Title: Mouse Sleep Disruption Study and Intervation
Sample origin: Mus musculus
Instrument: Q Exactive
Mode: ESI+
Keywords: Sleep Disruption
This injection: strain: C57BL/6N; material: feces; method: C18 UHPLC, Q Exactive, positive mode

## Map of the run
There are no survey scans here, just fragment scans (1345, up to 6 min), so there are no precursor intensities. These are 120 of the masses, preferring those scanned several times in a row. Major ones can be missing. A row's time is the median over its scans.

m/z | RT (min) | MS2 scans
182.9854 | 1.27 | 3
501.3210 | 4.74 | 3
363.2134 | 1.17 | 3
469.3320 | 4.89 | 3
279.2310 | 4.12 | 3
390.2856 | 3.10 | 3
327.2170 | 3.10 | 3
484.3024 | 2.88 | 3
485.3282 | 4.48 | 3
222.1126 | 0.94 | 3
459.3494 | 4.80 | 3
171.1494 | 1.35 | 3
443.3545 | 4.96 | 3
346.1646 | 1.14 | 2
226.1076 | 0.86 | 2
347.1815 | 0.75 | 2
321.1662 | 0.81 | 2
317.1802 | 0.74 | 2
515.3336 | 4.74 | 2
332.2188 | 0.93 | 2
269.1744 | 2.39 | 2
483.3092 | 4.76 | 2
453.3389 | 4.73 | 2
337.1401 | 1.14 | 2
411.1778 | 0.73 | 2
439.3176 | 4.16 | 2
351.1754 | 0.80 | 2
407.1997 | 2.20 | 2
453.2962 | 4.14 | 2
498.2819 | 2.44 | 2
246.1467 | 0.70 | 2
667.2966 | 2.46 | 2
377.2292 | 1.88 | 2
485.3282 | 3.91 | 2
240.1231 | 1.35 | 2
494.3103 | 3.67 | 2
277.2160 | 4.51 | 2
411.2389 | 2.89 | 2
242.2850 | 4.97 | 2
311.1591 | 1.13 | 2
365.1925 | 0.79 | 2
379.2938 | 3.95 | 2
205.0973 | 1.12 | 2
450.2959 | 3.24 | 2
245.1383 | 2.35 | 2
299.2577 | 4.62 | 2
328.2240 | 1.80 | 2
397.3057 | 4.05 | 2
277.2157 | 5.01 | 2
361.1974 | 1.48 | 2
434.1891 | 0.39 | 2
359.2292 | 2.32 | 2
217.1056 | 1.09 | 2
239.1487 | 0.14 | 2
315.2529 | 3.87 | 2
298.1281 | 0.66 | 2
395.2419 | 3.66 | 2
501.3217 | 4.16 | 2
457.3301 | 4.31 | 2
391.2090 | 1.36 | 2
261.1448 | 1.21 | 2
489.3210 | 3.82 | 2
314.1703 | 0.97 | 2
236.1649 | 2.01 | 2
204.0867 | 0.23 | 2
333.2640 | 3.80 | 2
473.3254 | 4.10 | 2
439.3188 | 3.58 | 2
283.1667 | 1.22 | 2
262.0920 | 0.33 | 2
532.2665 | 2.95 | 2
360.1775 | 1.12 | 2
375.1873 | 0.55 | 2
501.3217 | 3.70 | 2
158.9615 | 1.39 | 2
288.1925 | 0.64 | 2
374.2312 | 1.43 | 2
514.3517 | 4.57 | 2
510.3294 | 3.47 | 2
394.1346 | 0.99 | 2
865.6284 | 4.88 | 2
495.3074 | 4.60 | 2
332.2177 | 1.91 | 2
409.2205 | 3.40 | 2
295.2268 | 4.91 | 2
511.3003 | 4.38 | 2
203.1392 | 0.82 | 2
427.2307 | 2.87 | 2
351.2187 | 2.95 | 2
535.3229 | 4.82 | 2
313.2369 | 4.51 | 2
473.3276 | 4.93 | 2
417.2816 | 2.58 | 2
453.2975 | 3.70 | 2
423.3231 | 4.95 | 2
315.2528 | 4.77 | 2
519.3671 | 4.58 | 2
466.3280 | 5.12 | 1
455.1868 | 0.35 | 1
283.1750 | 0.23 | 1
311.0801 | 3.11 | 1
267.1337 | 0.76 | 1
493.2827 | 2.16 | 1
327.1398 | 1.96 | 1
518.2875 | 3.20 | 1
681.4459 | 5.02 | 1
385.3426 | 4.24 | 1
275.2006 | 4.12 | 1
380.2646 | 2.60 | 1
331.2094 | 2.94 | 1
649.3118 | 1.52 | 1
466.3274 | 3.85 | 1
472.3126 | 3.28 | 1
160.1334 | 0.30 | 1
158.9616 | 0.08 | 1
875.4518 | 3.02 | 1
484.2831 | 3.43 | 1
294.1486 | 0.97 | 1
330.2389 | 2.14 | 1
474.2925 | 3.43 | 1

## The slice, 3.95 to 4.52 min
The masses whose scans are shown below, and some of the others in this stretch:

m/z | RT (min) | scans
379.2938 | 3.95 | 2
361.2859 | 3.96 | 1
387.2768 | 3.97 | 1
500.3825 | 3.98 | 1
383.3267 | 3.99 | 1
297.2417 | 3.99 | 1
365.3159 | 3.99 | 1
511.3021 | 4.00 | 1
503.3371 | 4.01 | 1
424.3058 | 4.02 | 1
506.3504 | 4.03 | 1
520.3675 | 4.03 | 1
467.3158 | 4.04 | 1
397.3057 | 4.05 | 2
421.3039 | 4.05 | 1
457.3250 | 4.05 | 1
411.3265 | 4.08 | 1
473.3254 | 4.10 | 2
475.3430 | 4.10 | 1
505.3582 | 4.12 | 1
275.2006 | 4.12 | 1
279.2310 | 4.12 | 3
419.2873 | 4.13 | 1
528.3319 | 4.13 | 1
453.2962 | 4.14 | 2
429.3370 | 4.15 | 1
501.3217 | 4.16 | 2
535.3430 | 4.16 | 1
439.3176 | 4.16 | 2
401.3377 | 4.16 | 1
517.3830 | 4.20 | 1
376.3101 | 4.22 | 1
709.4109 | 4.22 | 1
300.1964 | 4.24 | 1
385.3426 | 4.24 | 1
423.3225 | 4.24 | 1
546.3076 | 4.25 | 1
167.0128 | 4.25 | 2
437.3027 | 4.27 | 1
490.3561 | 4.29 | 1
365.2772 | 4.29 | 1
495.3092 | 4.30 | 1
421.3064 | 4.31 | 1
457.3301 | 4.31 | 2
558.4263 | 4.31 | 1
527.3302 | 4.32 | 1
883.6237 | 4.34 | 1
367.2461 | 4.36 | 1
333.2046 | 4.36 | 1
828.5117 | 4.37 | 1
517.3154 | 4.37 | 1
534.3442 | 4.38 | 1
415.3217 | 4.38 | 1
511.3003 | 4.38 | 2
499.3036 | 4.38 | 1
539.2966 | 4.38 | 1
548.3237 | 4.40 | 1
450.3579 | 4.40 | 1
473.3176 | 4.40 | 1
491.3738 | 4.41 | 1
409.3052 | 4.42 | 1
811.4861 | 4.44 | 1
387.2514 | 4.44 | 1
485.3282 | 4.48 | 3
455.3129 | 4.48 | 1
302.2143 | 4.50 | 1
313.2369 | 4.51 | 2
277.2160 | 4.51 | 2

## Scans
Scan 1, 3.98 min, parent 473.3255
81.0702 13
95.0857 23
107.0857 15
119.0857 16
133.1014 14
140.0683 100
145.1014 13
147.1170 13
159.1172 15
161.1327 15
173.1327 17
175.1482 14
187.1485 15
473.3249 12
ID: Tentative composition C29H45O5+. Estimated probability 0.78.
Peak assignments: 473.3249 = C29H45O5+ precursor; 187.1485 = C14H19+; 175.1482 = C13H19+; 173.1327 = C13H17+; 161.1327 = C12H17+; 159.1172 = C12H15+; 147.1170 = C11H15+; 145.1014 = C11H13+; 133.1014 = C10H13+; 119.0857 = C9H11+; 107.0857 = C8H11+; 95.0857 = C7H11+; 81.0702 = C6H9+

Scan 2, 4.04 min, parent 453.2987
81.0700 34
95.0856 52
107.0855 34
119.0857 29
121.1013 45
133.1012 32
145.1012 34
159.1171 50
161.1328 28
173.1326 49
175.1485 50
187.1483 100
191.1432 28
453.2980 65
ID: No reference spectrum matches. Formula candidates: C24H41N2O6+, score 0.19. Small ions: 173.1326 C13H17+, 161.1328 C12H17+, 159.1171 C12H15+, 145.1012 C11H13+, 133.1012 C10H13+, 119.0857 C9H11+, 107.0855 C8H11+, 95.0856 C7H11+, 81.0700 C6H9+.

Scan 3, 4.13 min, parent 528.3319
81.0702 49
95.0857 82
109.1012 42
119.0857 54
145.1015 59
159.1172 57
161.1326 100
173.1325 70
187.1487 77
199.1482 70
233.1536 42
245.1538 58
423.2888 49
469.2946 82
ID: C31H46NO6+; most likely C31H45NO6 as [M+H]+. No structure assigned. Estimated probability 0.83.
Peak assignments: 469.2946 = C29H41O5+ (loss of C2H5NO); 423.2888 = C28H39O3+; 245.1538 = C16H21O2+; 233.1536 = C15H21O2+; 199.1482 = C15H19+; 187.1487 = C14H19+; 173.1325 = C13H17+; 161.1326 = C12H17+; 159.1172 = C12H15+; 145.1015 = C11H13+; 119.0857 = C9H11+; 109.1012 = C8H13+; 95.0857 = C7H11+; 81.0702 = C6H9+

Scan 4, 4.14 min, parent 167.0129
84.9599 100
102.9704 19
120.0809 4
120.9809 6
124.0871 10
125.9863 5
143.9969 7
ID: Likely calcium adduct ion: CaC5H7N2O2+. Estimated probability 0.89.

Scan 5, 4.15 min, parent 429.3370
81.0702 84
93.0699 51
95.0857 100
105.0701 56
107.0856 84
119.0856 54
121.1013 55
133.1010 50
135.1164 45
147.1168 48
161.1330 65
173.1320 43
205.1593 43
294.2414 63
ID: The ion is C28H45O3+. Estimated probability 1.00.
Peak assignments: 205.1593 = C14H21O+; 173.1320 = C13H17+; 161.1330 = C12H17+; 147.1168 = C11H15+; 135.1164 = C10H15+; 133.1010 = C10H13+; 119.0856 = C9H11+; 107.0856 = C8H11+; 105.0701 = C8H9+; 95.0857 = C7H11+; 93.0699 = C7H9+; 81.0702 = C6H9+

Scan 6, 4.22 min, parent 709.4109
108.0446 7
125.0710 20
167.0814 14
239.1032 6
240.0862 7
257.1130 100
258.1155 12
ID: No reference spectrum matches. Formula candidates: C33H61N2O14+, score 0.15.

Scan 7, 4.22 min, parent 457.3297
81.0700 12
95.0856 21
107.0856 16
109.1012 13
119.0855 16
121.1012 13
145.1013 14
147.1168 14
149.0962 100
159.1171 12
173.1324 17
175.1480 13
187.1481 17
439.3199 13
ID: Level 3: related to the [M+H]+ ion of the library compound, CC1(C(=O)O)CCC2(C)CCC3(C)C(=C2C1)CC(=O)C1C2(C)CCC(=O)C(C)(C)C2CCC13C, with -C (-12.0000 Da). Ion C29H45O4+, neutral C29H44O4. The link is tentative.
Peak assignments: 439.3199 = C29H43O3+ (loss of H2O); 187.1481 = C14H19+; 175.1480 = C13H19+; 173.1324 = C13H17+; 159.1171 = C12H15+; 149.0962 = C10H13O+; 147.1168 = C11H15+; 145.1013 = C11H13+; 119.0855 = C9H11+; 109.1012 = C8H13+; 107.0856 = C8H11+; 95.0856 = C7H11+; 81.0700 = C6H9+

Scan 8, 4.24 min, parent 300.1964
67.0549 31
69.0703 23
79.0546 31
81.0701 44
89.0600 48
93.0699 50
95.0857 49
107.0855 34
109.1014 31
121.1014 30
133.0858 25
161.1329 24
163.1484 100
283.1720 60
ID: Tentative composition C19H26NO2+. Estimated probability 0.59.
Peak assignments: 163.1484 = C12H19+; 161.1329 = C12H17+; 109.1014 = C8H13+; 107.0855 = C8H11+; 95.0857 = C7H11+; 93.0699 = C7H9+; 81.0701 = C6H9+; 79.0546 = C6H7+; 69.0703 = C5H9+; 67.0549 = C5H7+

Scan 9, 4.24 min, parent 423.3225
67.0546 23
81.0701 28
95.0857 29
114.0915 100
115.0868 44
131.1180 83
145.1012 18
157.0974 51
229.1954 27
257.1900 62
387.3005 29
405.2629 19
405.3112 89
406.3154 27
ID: C24H43N2O4+; most likely C24H42N2O4 as [M+H]+. No structure assigned. Estimated probability 0.88.
Peak assignments: 405.3112 = C24H41N2O3+ (loss of H2O); 387.3005 = C24H39N2O2+ (loss of 2 H2O); 229.1954 = C17H25+; 157.0974 = C7H13N2O2+; 145.1012 = C11H13+; 131.1180 = C6H15N2O+; 115.0868 = C5H11N2O+; 114.0915 = C6H12NO+; 95.0857 = C7H11+; 81.0701 = C6H9+; 67.0546 = C5H7+

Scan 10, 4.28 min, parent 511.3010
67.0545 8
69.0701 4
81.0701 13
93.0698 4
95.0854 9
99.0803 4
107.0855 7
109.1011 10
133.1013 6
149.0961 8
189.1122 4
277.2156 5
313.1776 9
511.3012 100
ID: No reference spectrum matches. Formula candidates: C26H43N2O8+, score 0.23. Small ions: 133.1013 C10H13+, 109.1011 C8H13+, 107.0855 C8H11+, 95.0854 C7H11+, 93.0698 C7H9+, 81.0701 C6H9+, 69.0701 C5H9+, 67.0545 C5H7+.

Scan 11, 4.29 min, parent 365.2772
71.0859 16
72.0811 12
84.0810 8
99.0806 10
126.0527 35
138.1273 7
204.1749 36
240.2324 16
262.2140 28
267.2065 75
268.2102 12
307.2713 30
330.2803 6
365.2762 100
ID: [M+Na]+ of C19H38N2O3; a weak lead is Lauramidopropyl betaine, CCCCCCCCCCCC(=O)NCCC[N+](C)(C)CC(=O)[O-] or something close to it. This ion alone may not settle the call. Estimated probability 0.70.
Peak assignments: 365.2762 = C19H38N2NaO3+ precursor; 307.2713 = C17H36N2NaO+ (loss of C2H2O2); 267.2065 = C15H27N2O2+; 262.2140 = C15H29NNaO+; 240.2324 = C15H30NO+; 138.1273 = C9H16N+; 126.0527 = C4H9NNaO2+; 99.0806 = C6H11O+; 84.0810 = C5H10N+; 72.0811 = C4H10N+; 71.0859 = C5H11+

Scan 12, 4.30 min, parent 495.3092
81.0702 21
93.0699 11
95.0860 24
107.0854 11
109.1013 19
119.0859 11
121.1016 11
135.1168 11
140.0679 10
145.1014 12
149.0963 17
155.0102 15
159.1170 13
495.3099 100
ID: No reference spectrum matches. No confident formula. Small ions: 159.1170 C12H15+, 145.1014 C11H13+, 135.1168 C10H15+, 119.0859 C9H11+, 109.1013 C8H13+, 107.0854 C8H11+, 95.0860 C7H11+, 93.0699 C7H9+, 81.0702 C6H9+.

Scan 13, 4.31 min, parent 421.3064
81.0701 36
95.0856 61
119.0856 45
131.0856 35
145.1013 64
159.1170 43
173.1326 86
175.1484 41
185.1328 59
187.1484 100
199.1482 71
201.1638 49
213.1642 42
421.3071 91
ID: Comes out with scan 7, and together they fit one molecule, C29H44O4, as [M+H]+ there and [M+H-2H2O]+ here. From this scan alone: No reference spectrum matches. Formula candidates: C24H41N2O4+, score 0.71. If right, neutral C24H40N2O4, [M+H]+. If C24H41N2O4+: assigned ions: 213.1642 C16H21+, 201.1638 C15H21+, 199.1482 C15H19+, 187.1484 C14H19+, 185.1328 C14H17+, 175.1484 C13H19+, 173.1326 C13H17+, 159.1170 C12H15+, 145.1013 C11H13+, 131.0856 C10H11+, 119.0856 C9H11+, 95.0856 C7H11+, 81.0701 C6H9+.

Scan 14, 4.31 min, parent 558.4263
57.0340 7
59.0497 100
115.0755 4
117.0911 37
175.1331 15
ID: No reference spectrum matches. Formula candidates: C33H56N3O4+, score 0.27. Small ions: 59.0497 C3H7O+, 57.0340 C3H5O+.

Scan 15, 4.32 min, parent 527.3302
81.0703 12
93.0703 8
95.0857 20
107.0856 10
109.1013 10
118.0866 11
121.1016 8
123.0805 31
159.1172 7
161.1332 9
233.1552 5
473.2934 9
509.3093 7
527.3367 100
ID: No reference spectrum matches. No confident formula. Small ions: 161.1332 C12H17+, 159.1172 C12H15+, 118.0866 C5H12NO2+, 109.1013 C8H13+, 107.0856 C8H11+, 95.0857 C7H11+, 93.0703 C7H9+, 81.0703 C6H9+.

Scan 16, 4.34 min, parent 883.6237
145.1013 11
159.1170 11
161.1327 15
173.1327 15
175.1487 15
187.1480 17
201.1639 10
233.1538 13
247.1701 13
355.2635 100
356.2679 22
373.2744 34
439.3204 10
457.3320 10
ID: Tentatively the lipid CAR 17:2;O2 (C24H43NO6, [2M+H]+). This ion alone may not settle the call. Estimated probability 0.74.
Peak assignments: 457.3320 = C29H45O4+; 439.3204 = C29H43O3+; 373.2744 = C24H37O3+; 355.2635 = C24H35O2+; 247.1701 = C16H23O2+; 233.1538 = C15H21O2+; 201.1639 = C15H21+; 187.1480 = C14H19+; 175.1487 = C13H19+; 173.1327 = C13H17+; 161.1327 = C12H17+; 159.1170 = C12H15+; 145.1013 = C11H13+

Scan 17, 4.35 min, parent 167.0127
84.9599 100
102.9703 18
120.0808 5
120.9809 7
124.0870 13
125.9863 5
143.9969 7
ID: Likely calcium adduct ion: CaC5H7N2O2+. Estimated probability 0.86.

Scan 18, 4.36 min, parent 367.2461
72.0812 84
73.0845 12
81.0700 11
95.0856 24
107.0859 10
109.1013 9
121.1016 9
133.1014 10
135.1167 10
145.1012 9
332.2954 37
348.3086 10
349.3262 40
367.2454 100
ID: Tentative composition C19H36NaO5+.

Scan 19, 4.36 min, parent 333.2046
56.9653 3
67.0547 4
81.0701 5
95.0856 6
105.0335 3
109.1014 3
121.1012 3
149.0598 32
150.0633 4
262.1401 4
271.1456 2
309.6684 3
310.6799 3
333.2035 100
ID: C18H30NaO4+; most likely C18H30O4 as [M+Na]+. No structure assigned. Estimated probability 0.74.
Peak assignments: 333.2035 = C18H30NaO4+ precursor; 149.0598 = C9H9O2+; 109.1014 = C8H13+; 105.0335 = C7H5O+; 95.0856 = C7H11+; 81.0701 = C6H9+; 67.0547 = C5H7+

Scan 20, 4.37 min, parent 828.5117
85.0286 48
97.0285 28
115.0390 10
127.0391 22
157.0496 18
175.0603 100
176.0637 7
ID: C43H74NO14+; most likely C43H70O14 as [M+NH4]+. No structure assigned. Estimated probability 0.88.
Peak assignments: 175.0603 = C7H11O5+; 157.0496 = C7H9O4+; 127.0391 = C6H7O3+; 115.0390 = C5H7O3+; 97.0285 = C5H5O2+; 85.0286 = C4H5O2+

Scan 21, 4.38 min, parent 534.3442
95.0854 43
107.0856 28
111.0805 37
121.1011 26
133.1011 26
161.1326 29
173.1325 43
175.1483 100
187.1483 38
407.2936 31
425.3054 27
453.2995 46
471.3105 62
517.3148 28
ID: C30H48NO7+; most likely C30H44O7 as [M+NH4]+. No structure assigned. Estimated probability 0.73.
Peak assignments: 517.3148 = C30H45O7+ (loss of NH3); 471.3105 = C29H43O5+ (loss of CH5NO2); 453.2995 = C29H41O4+; 425.3054 = C28H41O3+; 407.2936 = C28H39O2+; 187.1483 = C14H19+; 175.1483 = C13H19+; 173.1325 = C13H17+; 161.1326 = C12H17+; 133.1011 = C10H13+; 111.0805 = C7H11O+; 107.0856 = C8H11+; 95.0854 = C7H11+

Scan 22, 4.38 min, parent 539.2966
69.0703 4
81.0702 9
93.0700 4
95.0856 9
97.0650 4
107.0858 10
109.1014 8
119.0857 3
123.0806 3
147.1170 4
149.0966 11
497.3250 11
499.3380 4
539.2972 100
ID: Elutes with scan 21, and together they fit one molecule, C30H44O7, as [M+NH4]+ there and [M+Na]+ here. The ion is then C30H44NaO7+.
Peak assignments: 539.2972 = C30H44NaO7+ precursor; 149.0966 = C10H13O+; 147.1170 = C11H15+; 123.0806 = C8H11O+; 119.0857 = C9H11+; 109.1014 = C8H13+; 107.0858 = C8H11+; 97.0650 = C6H9O+; 95.0856 = C7H11+; 93.0700 = C7H9+; 81.0702 = C6H9+; 69.0703 = C5H9+

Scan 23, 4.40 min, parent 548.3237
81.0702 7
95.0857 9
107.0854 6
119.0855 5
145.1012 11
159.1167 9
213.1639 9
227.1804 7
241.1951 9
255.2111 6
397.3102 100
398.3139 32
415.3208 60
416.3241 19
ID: C27H50NO8S+; most likely C27H46O8S as [M+NH4]+. No structure assigned.

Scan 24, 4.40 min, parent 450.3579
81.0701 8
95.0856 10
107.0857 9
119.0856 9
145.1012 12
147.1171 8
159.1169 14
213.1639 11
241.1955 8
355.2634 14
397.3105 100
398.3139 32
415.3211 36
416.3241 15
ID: C27H48NO4+; most likely C27H44O4 as [M+NH4]+. No structure assigned. Estimated probability 0.90.
Possible structures for C27H44O4 [M+NH4]+ (probability): 3beta,7alpha-Dihydroxy-5-cholestenoate, CC(CCCC(C)C1CCC2C3C(O)C=C4CC(O)CCC4(C)C3CCC12C)C(=O)O, p=0.17; CC(CCCC(C)C1CCC2C3=CCC4CC(O)CCC4(C)C3CC(O)C21C)C(=O)O (in silico), p=0.03; not listed, p=0.80
Peak assignments: 415.3211 = C27H43O3+ (loss of H2O + NH3); 397.3105 = C27H41O2+ (loss of 2 H2O + NH3); 355.2634 = C24H35O2+; 241.1955 = C18H25+; 213.1639 = C16H21+; 159.1169 = C12H15+; 147.1171 = C11H15+; 145.1012 = C11H13+; 119.0856 = C9H11+; 107.0857 = C8H11+; 95.0856 = C7H11+; 81.0701 = C6H9+

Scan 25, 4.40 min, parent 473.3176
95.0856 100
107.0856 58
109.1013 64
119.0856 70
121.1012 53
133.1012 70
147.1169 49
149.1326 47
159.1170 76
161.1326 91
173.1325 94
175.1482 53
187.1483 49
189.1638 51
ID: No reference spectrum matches. Formula candidates: C29H46O3P+, score 0.12. Small ions: 173.1325 C13H17+, 161.1326 C12H17+, 159.1170 C12H15+, 149.1326 C11H17+, 147.1169 C11H15+, 133.1012 C10H13+, 119.0856 C9H11+, 109.1013 C8H13+, 107.0856 C8H11+, 95.0856 C7H11+.

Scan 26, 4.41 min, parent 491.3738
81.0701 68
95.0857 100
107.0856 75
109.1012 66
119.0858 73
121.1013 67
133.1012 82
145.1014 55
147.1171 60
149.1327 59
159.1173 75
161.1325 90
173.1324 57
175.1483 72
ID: The ion is C30H51O5+. Estimated probability 1.00.
Peak assignments: 175.1483 = C13H19+; 173.1324 = C13H17+; 161.1325 = C12H17+; 159.1173 = C12H15+; 149.1327 = C11H17+; 147.1171 = C11H15+; 145.1014 = C11H13+; 133.1012 = C10H13+; 119.0858 = C9H11+; 109.1012 = C8H13+; 107.0856 = C8H11+; 95.0857 = C7H11+; 81.0701 = C6H9+

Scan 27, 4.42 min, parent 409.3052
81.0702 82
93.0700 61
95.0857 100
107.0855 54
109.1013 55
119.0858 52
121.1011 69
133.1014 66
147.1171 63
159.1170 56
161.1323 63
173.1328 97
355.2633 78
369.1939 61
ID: Formula only (level 4): ion C23H41N2O4+; adduct uncertain.
Peak assignments: 173.1328 = C13H17+; 161.1323 = C12H17+; 159.1170 = C12H15+; 147.1171 = C11H15+; 133.1014 = C10H13+; 119.0858 = C9H11+; 109.1013 = C8H13+; 107.0855 = C8H11+; 95.0857 = C7H11+; 93.0700 = C7H9+; 81.0702 = C6H9+

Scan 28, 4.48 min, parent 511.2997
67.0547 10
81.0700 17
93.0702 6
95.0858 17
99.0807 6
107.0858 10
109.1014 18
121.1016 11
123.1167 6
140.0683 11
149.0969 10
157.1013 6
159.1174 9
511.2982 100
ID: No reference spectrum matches. Formula candidates: C30H43N2O3S+, score 0.10; C26H43N2O8+, score 0.08. Small ions: 159.1174 C12H15+, 157.1013 C12H13+, 149.0969 C10H13O+, 123.1167 C9H15+, 109.1014 C8H13+, 107.0858 C8H11+, 99.0807 C6H11O+, 95.0858 C7H11+, 93.0702 C7H9+, 81.0700 C6H9+, 67.0547 C5H7+.

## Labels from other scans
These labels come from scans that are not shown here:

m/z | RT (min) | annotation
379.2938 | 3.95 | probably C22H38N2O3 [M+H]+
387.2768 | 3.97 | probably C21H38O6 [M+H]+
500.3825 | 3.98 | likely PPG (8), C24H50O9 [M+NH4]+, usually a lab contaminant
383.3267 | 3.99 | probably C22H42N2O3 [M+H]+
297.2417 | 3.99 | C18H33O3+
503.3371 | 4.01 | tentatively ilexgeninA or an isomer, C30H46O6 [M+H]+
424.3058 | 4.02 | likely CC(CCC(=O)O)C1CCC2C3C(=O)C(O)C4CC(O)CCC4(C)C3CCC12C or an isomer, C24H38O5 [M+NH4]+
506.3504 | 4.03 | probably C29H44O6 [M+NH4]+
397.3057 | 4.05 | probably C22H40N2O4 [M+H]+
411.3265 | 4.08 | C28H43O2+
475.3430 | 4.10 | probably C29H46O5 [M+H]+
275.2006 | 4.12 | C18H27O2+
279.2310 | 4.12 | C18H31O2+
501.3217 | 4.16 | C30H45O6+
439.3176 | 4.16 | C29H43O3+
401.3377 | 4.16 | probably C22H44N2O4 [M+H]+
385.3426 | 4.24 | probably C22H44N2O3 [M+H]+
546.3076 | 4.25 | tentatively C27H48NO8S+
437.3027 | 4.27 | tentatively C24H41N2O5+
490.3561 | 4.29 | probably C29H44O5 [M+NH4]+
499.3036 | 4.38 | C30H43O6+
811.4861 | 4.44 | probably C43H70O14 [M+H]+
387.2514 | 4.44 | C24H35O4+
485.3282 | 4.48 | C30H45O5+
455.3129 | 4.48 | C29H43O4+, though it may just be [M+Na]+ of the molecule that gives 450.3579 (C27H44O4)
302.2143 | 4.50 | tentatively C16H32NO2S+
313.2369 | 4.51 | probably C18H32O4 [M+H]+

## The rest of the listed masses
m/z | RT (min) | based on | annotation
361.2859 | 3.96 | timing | probably [M+H-H2O]+ of the molecule that gives 379.2938 (C22H38N2O3)
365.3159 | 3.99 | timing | probably [M+H-H2O]+ of the molecule that gives 383.3267 (C22H42N2O3)
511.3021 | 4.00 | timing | probably [M+Na]+ of the molecule that gives 506.3504 (C29H44O6)
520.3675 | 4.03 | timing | probably [M+NH4]+ of the molecule that gives 503.3371 (tentatively ilexgeninA or an isomer)
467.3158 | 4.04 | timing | probably [M+H-2H2O]+ of the molecule that gives 503.3371 (tentatively ilexgeninA or an isomer)
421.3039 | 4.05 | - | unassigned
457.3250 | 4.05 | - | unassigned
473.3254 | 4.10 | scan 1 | tentatively C29H45O5+
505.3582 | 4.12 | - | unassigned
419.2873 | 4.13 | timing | probably [M+Na]+ of the molecule that gives 397.3057 (C22H40N2O4)
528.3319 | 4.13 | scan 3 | probably C31H45NO6 [M+H]+
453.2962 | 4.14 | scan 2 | unassigned
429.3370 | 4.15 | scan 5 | C28H45O3+
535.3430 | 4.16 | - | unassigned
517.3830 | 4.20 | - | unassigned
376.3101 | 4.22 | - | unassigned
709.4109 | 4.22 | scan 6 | unassigned
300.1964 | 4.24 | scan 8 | tentatively C19H26NO2+
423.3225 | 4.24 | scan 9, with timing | probably C24H42N2O4 [M+H]+, though it may just be [M+Na]+ of the molecule that gives 401.3377 (C22H44N2O4)
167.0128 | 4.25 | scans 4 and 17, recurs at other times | probably a calcium adduct ion (perhaps background, or a peak's tail)
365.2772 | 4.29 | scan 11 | tentatively Lauramidopropyl betaine or an isomer, C19H38N2O3 [M+Na]+, usually a lab contaminant
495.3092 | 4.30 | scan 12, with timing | probably [M+Na]+ of the molecule that gives 490.3561 (C29H44O5)
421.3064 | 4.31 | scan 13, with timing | probably [M+H-2H2O]+ of the molecule that gives 457.3301 (C29H44O4)
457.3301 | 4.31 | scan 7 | probably C29H44O4 [M+H]+
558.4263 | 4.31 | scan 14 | unassigned
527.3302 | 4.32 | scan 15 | unassigned
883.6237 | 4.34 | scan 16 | tentatively CAR 17:2;O2, C24H43NO6 [2M+H]+
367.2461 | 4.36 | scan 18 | tentatively C19H36NaO5+
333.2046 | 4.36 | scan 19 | probably C18H30O4 [M+Na]+
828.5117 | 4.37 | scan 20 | probably C43H70O14 [M+NH4]+
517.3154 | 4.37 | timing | probably [M+H]+ of the molecule that gives 534.3442 (C30H44O7)
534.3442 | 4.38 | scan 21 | probably C30H44O7 [M+NH4]+
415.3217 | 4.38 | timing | probably [M+H-H2O]+ of the molecule that gives 450.3579 (C27H44O4)
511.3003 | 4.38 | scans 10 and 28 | unassigned
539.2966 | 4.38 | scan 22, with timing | probably [M+Na]+ of the molecule that gives 534.3442 (C30H44O7)
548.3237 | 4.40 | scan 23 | probably C27H46O8S [M+NH4]+
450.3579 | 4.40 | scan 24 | probably C27H44O4 [M+NH4]+
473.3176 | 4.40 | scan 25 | unassigned
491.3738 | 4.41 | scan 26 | C30H51O5+
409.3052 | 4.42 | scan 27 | C23H41N2O4+
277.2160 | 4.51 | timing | probably [M+H-2H2O]+ of the molecule that gives 313.2369 (C18H32O4)

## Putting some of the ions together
- At 3.95 min, 2 masses probably come from one molecule, C22H38N2O3: 379.2938 [M+H]+ and 361.2859 [M+H-H2O]+.
- At 3.99 min, 2 masses probably come from one molecule, C22H42N2O3: 383.3267 [M+H]+ and 365.3159 [M+H-H2O]+.
- At 4.01 min, 3 masses probably come from one molecule, tentatively ilexgeninA or an isomer (C30H46O6): 503.3371 [M+H]+, 520.3675 [M+NH4]+ and 467.3158 [M+H-2H2O]+.
- At 4.03 min, 2 masses probably come from one molecule, C29H44O6: 506.3504 [M+NH4]+ and 511.3021 [M+Na]+.
- At 4.05 min, 2 masses probably come from one molecule, C22H40N2O4: 397.3057 [M+H]+ and 419.2873 [M+Na]+.
- At 4.29 min, 2 masses probably come from one molecule, C29H44O5: 490.3561 [M+NH4]+ and 495.3092 [M+Na]+.
- At 4.31 min, 2 masses probably come from one molecule, C29H44O4: 457.3301 [M+H]+ and 421.3064 [M+H-2H2O]+.
- At 4.38 min, 3 masses probably come from one molecule, C30H44O7: 534.3442 [M+NH4]+, 517.3154 [M+H]+ and 539.2966 [M+Na]+.
- At 4.40 min, 2 masses probably come from one molecule, C27H44O4: 450.3579 [M+NH4]+ and 415.3217 [M+H-H2O]+.
- At 4.51 min, 2 masses probably come from one molecule, C18H32O4: 313.2369 [M+H]+ and 277.2160 [M+H-2H2O]+.